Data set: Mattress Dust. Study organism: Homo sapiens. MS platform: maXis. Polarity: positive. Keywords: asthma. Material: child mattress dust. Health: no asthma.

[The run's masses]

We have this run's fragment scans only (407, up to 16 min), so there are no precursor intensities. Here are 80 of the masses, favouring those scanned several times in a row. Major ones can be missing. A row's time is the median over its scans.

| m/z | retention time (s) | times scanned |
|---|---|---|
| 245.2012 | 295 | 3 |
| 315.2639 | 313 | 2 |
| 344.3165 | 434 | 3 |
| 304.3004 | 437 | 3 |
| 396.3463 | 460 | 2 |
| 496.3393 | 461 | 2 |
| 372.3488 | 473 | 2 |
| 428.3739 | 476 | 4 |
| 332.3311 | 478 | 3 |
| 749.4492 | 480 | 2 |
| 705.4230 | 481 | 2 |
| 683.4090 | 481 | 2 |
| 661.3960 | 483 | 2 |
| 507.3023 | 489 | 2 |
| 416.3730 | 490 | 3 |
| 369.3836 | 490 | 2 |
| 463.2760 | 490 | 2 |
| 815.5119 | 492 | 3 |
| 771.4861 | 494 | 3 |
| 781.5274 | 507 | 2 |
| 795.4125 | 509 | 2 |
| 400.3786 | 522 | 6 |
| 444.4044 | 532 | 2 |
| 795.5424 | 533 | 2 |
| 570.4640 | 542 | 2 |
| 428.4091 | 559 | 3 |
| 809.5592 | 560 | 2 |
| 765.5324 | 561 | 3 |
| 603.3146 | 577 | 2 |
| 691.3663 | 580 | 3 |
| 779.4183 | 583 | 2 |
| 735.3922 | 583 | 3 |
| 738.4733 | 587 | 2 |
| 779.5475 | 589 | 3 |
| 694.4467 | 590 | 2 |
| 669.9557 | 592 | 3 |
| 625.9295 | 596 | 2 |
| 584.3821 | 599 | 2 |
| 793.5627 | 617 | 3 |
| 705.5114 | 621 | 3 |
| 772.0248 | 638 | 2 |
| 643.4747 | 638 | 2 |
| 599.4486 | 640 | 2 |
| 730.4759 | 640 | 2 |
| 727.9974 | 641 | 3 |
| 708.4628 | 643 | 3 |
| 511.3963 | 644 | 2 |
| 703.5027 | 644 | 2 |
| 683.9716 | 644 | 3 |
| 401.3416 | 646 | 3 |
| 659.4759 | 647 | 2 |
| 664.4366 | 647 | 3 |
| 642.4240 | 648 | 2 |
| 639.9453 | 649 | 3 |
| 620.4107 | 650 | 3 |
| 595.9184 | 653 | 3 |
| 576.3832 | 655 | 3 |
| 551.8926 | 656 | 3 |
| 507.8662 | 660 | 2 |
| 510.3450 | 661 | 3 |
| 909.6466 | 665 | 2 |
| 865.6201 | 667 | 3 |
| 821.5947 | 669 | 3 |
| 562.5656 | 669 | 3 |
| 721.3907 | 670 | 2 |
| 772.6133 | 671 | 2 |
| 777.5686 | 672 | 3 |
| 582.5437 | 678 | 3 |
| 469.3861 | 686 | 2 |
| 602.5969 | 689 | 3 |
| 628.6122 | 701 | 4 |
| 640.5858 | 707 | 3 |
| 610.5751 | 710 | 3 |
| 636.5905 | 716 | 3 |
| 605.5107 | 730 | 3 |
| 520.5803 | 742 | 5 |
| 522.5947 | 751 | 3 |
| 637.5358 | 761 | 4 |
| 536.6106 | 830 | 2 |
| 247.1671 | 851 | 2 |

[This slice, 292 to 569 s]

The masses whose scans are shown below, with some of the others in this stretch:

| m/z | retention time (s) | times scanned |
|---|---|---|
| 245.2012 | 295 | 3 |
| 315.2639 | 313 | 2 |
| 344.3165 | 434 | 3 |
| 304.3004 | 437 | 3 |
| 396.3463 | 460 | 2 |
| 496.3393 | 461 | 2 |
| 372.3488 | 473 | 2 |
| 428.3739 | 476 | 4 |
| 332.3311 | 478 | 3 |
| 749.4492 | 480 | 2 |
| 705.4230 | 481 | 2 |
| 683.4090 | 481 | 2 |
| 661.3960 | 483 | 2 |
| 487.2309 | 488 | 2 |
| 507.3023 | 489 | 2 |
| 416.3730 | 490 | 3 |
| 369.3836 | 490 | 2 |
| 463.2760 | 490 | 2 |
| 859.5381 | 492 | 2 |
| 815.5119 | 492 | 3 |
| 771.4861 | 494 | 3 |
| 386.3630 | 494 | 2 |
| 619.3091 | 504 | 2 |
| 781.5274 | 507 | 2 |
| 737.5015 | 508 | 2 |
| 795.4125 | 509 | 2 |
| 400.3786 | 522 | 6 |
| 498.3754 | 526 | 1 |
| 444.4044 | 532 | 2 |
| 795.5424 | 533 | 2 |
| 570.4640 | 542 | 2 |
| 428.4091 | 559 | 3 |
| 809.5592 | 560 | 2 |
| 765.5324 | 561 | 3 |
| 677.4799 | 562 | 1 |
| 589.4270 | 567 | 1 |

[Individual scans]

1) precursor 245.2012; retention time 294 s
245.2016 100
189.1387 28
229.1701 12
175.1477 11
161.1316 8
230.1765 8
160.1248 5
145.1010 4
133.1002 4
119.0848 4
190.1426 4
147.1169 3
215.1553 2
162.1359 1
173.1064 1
Level 2: Xylometazoline | C16H24N2 | [M+H]+ | Cc1cc(C(C)(C)C)cc(C)c1CC1=NCCN1.
Peak formulas, by exact mass:
  119.0848 = C9H11+ (loss of C7H14N2)
  145.1010 = C11H13+ (loss of C5H12N2)
  147.1169 = C11H15+ (loss of C5H10N2)
  161.1316 = C12H17+ (piece *c1c(C)cc(C(C)(C)C)cc1C)
  175.1477 = C13H19+ (piece *Cc1c(C)cc(C(C)(C)C)cc1C)
  189.1387 = C12H17N2+ (piece *c1cc(C)c(CC2=NCCN2)c(C)c1)
  215.1553 = C14H19N2+ (loss of C2H6)
  229.1701 = C15H21N2+ (loss of CH4)
  245.2016 = C16H25N2+ precursor

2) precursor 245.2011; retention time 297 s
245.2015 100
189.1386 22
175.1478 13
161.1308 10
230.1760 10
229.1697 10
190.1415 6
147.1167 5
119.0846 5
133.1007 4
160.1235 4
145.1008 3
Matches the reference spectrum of Xylometazoline. Formula C16H24N2, ion [M+H]+, structure Cc1cc(C(C)(C)C)cc(C)c1CC1=NCCN1.
Peak formulas, by exact mass:
  119.0846 = C9H11+ (loss of C7H14N2)
  145.1008 = C11H13+ (loss of C5H12N2)
  147.1167 = C11H15+ (loss of C5H10N2)
  161.1308 = C12H17+ (piece *c1c(C)cc(C(C)(C)C)cc1C)
  175.1478 = C13H19+ (piece *Cc1c(C)cc(C(C)(C)C)cc1C)
  189.1386 = C12H17N2+ (piece *c1cc(C)c(CC2=NCCN2)c(C)c1)
  229.1697 = C15H21N2+ (loss of CH4)
  245.2015 = C16H25N2+ precursor

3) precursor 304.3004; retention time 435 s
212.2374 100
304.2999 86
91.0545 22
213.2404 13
[M]+ of C21H38N: Benzododecinium, CCCCCCCCCCCC[N+](C)(C)Cc1ccccc1, or an isomer much like it. Class: Benzene and substituted derivatives.
Peak formulas, by exact mass:
  91.0545 = C7H7+
  212.2374 = C14H30N+ (loss of C7H8)
  304.2999 = C21H38N+ precursor

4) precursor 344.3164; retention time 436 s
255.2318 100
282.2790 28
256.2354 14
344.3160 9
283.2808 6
Best ion formula, uncertain: C20H42NO3+.
Peak formulas, by exact mass:
  255.2318 = C16H31O2+ (loss of C4H11NO)
  282.2790 = C18H36NO+ (loss of C2H6O2)
  344.3160 = C20H42NO3+ precursor

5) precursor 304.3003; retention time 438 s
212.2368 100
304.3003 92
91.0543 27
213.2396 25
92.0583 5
[M]+ of C21H38N: Benzododecinium, CCCCCCCCCCCC[N+](C)(C)Cc1ccccc1, or an isomer much like it.
Peak formulas, by exact mass:
  91.0543 = C7H7+
  212.2368 = C14H30N+ (loss of C7H8)
  304.3003 = C21H38N+ precursor

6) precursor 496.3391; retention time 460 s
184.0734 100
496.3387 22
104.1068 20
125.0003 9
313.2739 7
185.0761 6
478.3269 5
LPC 16:0, C24H50NO7P, [M+H]+; lysophosphatidylcholine by its class-specific fragments.
Peak formulas, by exact mass:
  104.1068 = C5H14NO+
  125.0003 = C2H6O4P+
  313.2739 = C19H37O3+ (loss of C5H14NO4P)
  478.3269 = C24H49NO6P+ (loss of H2O)
  496.3387 = C24H51NO7P+ precursor

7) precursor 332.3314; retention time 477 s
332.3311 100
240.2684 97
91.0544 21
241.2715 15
[M]+ of C23H42N: Benzyl-dimethyl-tetradecylammonium, CCCCCCCCCCCCCC[N+](C)(C)Cc1ccccc1, or an isomer much like it. Class: Benzene and substituted derivatives.
Peak formulas, by exact mass:
  91.0544 = C7H7+
  240.2684 = C16H34N+ (loss of C7H8)
  332.3311 = C23H42N+ precursor

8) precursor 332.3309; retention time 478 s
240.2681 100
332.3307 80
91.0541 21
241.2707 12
[M]+ of C23H42N: Benzyl-dimethyl-tetradecylammonium, CCCCCCCCCCCCCC[N+](C)(C)Cc1ccccc1, or an isomer much like it.
Peak formulas, by exact mass:
  91.0541 = C7H7+
  240.2681 = C16H34N+ (loss of C7H8)
  332.3307 = C23H42N+ precursor

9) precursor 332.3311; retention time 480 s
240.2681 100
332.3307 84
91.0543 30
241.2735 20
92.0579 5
[M]+ of C23H42N: Benzyl-dimethyl-tetradecylammonium, CCCCCCCCCCCCCC[N+](C)(C)Cc1ccccc1, or an isomer much like it.
Peak formulas, by exact mass:
  91.0543 = C7H7+
  240.2681 = C16H34N+ (loss of C7H8)
  332.3307 = C23H42N+ precursor

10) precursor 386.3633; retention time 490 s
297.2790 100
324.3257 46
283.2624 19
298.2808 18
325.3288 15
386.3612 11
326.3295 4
Composition C23H48NO3+; not identified further.
Peak formulas, by exact mass:
  283.2624 = C18H35O2+ (loss of C5H13NO)
  297.2790 = C19H37O2+ (loss of C4H11NO)
  324.3257 = C21H42NO+ (loss of C2H6O2)
  386.3612 = C23H48NO3+ precursor

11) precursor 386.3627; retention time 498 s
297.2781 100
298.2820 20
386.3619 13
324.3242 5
Composition C23H48NO3+; not identified further.
Peak formulas, by exact mass:
  297.2781 = C19H37O2+ (loss of C4H11NO)
  324.3242 = C21H42NO+ (loss of C2H6O2)
  386.3619 = C23H48NO3+ precursor

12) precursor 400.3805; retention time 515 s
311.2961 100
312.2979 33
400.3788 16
Tentatively 2-hydroxyethyl-dimethyl-(2-octadecanoyloxyethyl)azanium, CCCCCCCCCCCCCCCCCC(=O)OCC[N+](C)(C)CCO or a related isomer (C24H50NO3, [M]+).
Peak formulas, by exact mass:
  311.2961 = C20H39O2+ (loss of C4H11NO)
  400.3788 = C24H50NO3+ precursor

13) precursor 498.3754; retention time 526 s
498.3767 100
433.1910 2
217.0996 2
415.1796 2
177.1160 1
Best ion formula, uncertain: C26H53NNaO6+. This ion alone may not settle the call.

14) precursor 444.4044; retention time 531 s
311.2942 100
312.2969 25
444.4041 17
Best ion formula, uncertain: C26H54NO4+.
Chance of each structure for C26H54NO4 [M]+:
  CCCCCCCCCCCCCCCCCC(=O)OCC[N+](C)(C)CCOCCO (in silico) 0.11
  none of these 0.89
Peak formulas, by exact mass:
  311.2942 = C20H39O2+ (loss of C6H15NO2)
  444.4041 = C26H54NO4+ precursor

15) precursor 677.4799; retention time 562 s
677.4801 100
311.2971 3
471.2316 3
Likely formula C34H70O11 ([M+Na]+, ion C34H70NaO11+). This ion alone may not settle the call.
Peak formulas, by exact mass:
  311.2971 = C20H39O2+
  677.4801 = C34H70NaO11+ precursor

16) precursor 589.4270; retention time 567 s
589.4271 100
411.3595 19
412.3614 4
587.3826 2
Likely formula C30H62O9 ([M+Na]+, ion C30H62NaO9+). This ion alone may not settle the call.

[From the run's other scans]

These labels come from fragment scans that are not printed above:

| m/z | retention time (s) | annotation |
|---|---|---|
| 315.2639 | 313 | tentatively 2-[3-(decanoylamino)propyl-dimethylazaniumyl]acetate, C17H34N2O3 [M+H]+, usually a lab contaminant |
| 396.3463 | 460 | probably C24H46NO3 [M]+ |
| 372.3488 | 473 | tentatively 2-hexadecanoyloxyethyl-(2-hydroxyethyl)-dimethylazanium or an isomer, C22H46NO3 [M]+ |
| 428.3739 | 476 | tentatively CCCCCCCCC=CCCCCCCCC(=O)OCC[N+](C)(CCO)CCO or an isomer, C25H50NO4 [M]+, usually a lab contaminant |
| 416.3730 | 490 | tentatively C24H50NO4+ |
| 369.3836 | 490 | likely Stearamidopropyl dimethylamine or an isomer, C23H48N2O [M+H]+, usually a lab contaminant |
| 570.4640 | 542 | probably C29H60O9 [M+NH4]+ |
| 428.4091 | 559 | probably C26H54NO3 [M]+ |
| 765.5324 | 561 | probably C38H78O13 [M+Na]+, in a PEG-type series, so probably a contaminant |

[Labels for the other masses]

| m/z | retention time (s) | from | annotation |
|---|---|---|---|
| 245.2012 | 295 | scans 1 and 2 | putatively Xylometazoline, C16H24N2 [M+H]+ |
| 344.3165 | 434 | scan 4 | tentatively C20H42NO3+ |
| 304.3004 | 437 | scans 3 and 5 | Benzododecinium or an isomer, C21H38N [M]+, usually a lab contaminant |
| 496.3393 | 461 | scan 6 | LPC 16:0, C24H50NO7P [M+H]+ |
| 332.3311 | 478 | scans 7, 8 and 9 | Benzyl-dimethyl-tetradecylammonium or an isomer, C23H42N [M]+, usually a lab contaminant |
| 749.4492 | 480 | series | likely an ethoxylated polymer, in a series 44.026 Da apart in neutral mass |
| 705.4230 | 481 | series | likely an ethoxylated polymer, in a series 44.026 Da apart in neutral mass |
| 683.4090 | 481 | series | likely an ethoxylated polymer, in a series 44.026 Da apart in neutral mass |
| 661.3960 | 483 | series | likely an ethoxylated polymer, in a series 44.026 Da apart in neutral mass |
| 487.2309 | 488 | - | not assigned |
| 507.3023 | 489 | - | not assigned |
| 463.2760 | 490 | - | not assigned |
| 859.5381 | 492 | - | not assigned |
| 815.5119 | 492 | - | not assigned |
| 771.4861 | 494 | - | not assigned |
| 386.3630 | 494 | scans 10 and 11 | C23H48NO3+ |
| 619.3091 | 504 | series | likely an ethoxylated polymer, in a series 44.026 Da apart in neutral mass |
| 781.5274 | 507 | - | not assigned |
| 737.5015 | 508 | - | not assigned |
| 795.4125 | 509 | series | likely an ethoxylated polymer, in a series 44.026 Da apart in neutral mass |
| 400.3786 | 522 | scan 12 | tentatively 2-hydroxyethyl-dimethyl-(2-octadecanoyloxyethyl)azanium or an isomer, C24H50NO3 [M]+, usually a lab contaminant |
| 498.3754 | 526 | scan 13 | tentatively C26H53NNaO6+ |
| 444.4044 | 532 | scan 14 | tentatively C26H54NO4+ |
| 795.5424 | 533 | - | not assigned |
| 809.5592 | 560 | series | likely an ethoxylated polymer, in a series 44.026 Da apart in neutral mass |
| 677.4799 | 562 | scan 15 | probably C34H70O11 [M+Na]+, in a PEG-type series, so probably a contaminant |
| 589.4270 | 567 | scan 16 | probably C30H62O9 [M+Na]+, in a PEG-type series, so probably a contaminant |